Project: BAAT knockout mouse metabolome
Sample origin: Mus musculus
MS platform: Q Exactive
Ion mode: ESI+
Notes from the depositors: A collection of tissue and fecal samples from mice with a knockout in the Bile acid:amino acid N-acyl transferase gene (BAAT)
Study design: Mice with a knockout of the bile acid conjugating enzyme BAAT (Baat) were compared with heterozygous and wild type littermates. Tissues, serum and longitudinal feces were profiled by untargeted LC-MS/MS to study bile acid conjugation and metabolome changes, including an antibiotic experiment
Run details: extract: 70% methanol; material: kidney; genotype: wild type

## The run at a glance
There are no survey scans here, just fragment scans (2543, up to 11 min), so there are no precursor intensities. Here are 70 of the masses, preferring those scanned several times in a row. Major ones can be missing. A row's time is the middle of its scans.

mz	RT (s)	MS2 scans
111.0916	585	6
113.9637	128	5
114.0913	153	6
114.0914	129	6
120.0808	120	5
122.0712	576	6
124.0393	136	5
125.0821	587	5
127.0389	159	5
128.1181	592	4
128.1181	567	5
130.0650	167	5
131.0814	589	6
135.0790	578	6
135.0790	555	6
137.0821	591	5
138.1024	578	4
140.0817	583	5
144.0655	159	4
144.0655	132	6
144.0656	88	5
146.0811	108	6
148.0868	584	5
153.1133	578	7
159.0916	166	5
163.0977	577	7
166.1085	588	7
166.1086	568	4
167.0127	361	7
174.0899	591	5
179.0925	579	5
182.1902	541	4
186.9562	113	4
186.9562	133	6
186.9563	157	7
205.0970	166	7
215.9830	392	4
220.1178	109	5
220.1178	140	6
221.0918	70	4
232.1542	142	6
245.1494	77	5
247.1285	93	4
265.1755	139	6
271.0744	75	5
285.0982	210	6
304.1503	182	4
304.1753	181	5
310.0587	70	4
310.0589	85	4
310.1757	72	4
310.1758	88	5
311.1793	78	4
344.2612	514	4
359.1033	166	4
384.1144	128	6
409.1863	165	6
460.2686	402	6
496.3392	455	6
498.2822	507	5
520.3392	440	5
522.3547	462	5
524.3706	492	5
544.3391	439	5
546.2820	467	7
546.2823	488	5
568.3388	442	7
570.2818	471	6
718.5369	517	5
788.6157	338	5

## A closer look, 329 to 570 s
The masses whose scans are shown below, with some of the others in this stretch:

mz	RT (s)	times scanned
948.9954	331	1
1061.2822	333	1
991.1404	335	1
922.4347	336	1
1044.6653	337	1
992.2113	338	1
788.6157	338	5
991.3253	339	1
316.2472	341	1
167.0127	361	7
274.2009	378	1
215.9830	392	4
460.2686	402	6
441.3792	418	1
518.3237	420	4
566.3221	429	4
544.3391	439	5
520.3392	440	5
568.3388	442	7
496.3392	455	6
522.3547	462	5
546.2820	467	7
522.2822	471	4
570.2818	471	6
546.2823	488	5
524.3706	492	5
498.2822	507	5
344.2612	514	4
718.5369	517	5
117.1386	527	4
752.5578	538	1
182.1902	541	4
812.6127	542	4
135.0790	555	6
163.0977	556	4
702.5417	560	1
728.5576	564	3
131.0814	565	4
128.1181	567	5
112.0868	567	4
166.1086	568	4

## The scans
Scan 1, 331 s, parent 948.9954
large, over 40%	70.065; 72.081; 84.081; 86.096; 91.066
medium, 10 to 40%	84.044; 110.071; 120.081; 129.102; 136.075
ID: Fragments with one fitting formula: 136.075 C8H10NO+, 129.102 C6H13N2O+, 120.081 C8H10N+, 110.071 C5H8N3+, 86.096 C5H12N+, 84.081 C5H10N+, 84.044 C4H6NO+, 72.081 C4H10N+, 70.065 C4H8N+.

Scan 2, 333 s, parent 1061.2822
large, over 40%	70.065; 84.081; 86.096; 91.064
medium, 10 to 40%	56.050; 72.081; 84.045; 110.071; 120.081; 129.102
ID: Fragments with one fitting formula: 129.102 C6H13N2O+, 120.081 C8H10N+, 110.071 C5H8N3+, 86.096 C5H12N+, 84.081 C5H10N+, 84.045 C4H6NO+, 72.081 C4H10N+, 70.065 C4H8N+, 56.050 C3H6N+.

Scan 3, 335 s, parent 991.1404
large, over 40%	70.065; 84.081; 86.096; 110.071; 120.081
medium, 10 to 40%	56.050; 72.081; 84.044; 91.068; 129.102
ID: Fragments with one fitting formula: 129.102 C6H13N2O+, 120.081 C8H10N+, 110.071 C5H8N3+, 86.096 C5H12N+, 84.081 C5H10N+, 84.044 C4H6NO+, 72.081 C4H10N+, 70.065 C4H8N+, 56.050 C3H6N+.

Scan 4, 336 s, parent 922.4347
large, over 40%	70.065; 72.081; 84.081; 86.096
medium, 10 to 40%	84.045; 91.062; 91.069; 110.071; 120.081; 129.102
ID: Fragments with one fitting formula: 129.102 C6H13N2O+, 120.081 C8H10N+, 110.071 C5H8N3+, 86.096 C5H12N+, 84.081 C5H10N+, 84.045 C4H6NO+, 72.081 C4H10N+, 70.065 C4H8N+.

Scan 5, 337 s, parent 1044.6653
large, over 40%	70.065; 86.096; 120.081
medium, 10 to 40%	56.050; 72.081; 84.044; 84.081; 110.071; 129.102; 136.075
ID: Fragments with one fitting formula: 136.075 C8H10NO+, 129.102 C6H13N2O+, 120.081 C8H10N+, 110.071 C5H8N3+, 86.096 C5H12N+, 84.081 C5H10N+, 84.044 C4H6NO+, 72.081 C4H10N+, 70.065 C4H8N+, 56.050 C3H6N+.

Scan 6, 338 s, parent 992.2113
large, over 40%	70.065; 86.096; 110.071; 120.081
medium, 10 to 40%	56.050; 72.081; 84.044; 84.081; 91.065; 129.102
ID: Fragments with one fitting formula: 129.102 C6H13N2O+, 120.081 C8H10N+, 110.071 C5H8N3+, 86.096 C5H12N+, 84.081 C5H10N+, 84.044 C4H6NO+, 72.081 C4H10N+, 70.065 C4H8N+, 56.050 C3H6N+.

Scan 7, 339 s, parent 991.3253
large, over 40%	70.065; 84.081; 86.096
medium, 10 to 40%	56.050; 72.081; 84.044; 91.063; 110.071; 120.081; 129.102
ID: Fragments with one fitting formula: 129.102 C6H13N2O+, 120.081 C8H10N+, 110.071 C5H8N3+, 86.096 C5H12N+, 84.081 C5H10N+, 84.044 C4H6NO+, 72.081 C4H10N+, 70.065 C4H8N+, 56.050 C3H6N+.

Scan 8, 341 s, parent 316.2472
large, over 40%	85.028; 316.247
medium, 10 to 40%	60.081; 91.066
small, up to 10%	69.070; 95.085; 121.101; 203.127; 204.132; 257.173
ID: Lipid: CAR 10:0 (C17H33NO4, [M+H]+). The spectrum gives chain length, not branching or attachment site.
Peak assignments:
60.081 C3H10N+
85.028 C4H5O2+
95.085 C7H11+
121.101 C9H13+
203.127 C10H19O4+ (loss of C7H15N)
257.173 C14H25O4+ (loss of C3H9N)
316.247 C17H34NO4+ (precursor)

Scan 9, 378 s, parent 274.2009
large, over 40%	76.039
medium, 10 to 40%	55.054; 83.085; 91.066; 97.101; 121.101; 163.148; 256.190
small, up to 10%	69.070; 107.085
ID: Tentative: 3-hydroxylauroyl glycine (C14H27NO4, [M+H]+), CCCCCCCCCC(O)CC(=O)NCC(=O)O, or a close isomer. Chain, branch and double-bond positions are not determined.
Peak assignments:
55.054 C4H7+
69.070 C5H9+
76.039 C2H6NO2+ (loss of C12H22O2)
83.085 C6H11+ (loss of C8H17NO4)
97.101 C7H13+ (loss of C7H15NO4)
107.085 C8H11+
121.101 C9H13+
163.148 C12H19+
256.190 C14H26NO3+ (loss of H2O)

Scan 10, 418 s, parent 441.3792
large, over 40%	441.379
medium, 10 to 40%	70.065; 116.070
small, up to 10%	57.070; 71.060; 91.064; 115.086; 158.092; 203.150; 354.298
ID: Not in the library, but it fragments like C16:0 N-Acyl Arginine (CCCCCCCCCCCCCCCC(=O)NC(CCCN=C(N)N)C(=O)O) offset by +28.0313 = +C2H4. Formula C24H48N4O3, [M+H]+. The scaffold is a hypothesis.
Peak assignments:
57.070 C4H9+
70.065 C4H8N+
115.086 C5H11N2O+
116.070 C5H10NO2+
158.092 C6H12N3O2+
203.150 C8H19N4O2+
441.379 C24H49N4O3+ (precursor)

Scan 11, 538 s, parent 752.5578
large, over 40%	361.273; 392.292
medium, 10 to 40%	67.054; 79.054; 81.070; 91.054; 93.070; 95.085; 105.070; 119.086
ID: Tentative: PE O-38:5 (C43H78NO7P, [M+H]+). Sum composition; the individual chains are not resolved. Compound class: ether phosphatidylethanolamine.
Peak assignments:
91.054 C7H7+
93.070 C7H9+
95.085 C7H11+
105.070 C8H9+
119.086 C9H11+
361.273 C23H37O3+
392.292 C20H43NO4P+

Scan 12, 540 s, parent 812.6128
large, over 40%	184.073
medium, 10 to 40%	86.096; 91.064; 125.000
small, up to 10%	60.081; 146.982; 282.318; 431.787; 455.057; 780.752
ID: [M+H]+ of PC 38:3, C46H86NO8P. Estimated probability 0.96.
Peak assignments:
60.081 C3H10N+
86.096 C5H12N+
125.000 C2H6O4P+
184.073 C5H15NO4P+

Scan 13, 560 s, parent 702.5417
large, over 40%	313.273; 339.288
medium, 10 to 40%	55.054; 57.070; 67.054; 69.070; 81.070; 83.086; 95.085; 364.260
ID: [M+H]+ of PE O-34:2, C39H76NO7P. Estimated probability 0.94.
Peak assignments:
55.054 C4H7+
57.070 C4H9+
67.054 C5H7+
69.070 C5H9+
81.070 C6H9+
83.086 C6H11+
95.085 C7H11+
313.273 C19H37O3+
339.288 C21H39O3+
364.260 C18H39NO4P+

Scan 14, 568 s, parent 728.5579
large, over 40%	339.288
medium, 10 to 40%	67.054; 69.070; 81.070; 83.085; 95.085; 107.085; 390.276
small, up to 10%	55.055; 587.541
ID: Ion C41H79NO7P+, likely [M+H]+ of C41H78NO7P; structure open. Estimated probability 0.97. Likely class: Glycerophospholipids.
Peak assignments:
55.055 C4H7+
67.054 C5H7+
69.070 C5H9+
81.070 C6H9+
83.085 C6H11+
95.085 C7H11+
107.085 C8H11+
339.288 C21H39O3+
390.276 C20H41NO4P+

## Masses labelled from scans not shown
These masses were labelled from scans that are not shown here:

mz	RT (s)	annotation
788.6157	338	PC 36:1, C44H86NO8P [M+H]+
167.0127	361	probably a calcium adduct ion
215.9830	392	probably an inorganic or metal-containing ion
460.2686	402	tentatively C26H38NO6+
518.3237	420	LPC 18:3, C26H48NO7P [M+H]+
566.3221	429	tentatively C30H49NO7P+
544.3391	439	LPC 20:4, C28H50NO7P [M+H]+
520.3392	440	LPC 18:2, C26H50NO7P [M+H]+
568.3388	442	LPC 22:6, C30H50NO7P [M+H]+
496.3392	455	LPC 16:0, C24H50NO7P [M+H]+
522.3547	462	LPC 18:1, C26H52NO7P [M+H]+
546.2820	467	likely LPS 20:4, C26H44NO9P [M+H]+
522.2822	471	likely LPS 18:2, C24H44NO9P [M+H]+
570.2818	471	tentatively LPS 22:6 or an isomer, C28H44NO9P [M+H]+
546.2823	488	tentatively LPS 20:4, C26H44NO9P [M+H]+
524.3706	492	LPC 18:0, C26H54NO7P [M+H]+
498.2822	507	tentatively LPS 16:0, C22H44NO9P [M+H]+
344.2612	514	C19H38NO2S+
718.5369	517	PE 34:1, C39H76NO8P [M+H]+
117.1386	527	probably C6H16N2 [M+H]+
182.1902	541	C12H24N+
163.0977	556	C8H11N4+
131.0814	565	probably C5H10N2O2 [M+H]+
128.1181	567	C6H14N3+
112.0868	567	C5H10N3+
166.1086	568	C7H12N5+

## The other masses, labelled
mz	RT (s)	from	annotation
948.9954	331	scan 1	unassigned
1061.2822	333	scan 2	unassigned
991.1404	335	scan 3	unassigned
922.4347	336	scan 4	unassigned
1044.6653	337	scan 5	unassigned
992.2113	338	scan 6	unassigned
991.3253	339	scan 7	unassigned
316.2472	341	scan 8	CAR 10:0, C17H33NO4 [M+H]+
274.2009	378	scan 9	tentatively 3-hydroxylauroyl glycine or an isomer, C14H27NO4 [M+H]+
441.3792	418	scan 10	probably C24H48N4O3 [M+H]+
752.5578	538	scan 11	tentatively PE O-38:5 or an isomer, C43H78NO7P [M+H]+
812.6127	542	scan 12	PC 38:3, C46H86NO8P [M+H]+
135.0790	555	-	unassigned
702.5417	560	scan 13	PE O-34:2, C39H76NO7P [M+H]+
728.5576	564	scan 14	probably C41H78NO7P [M+H]+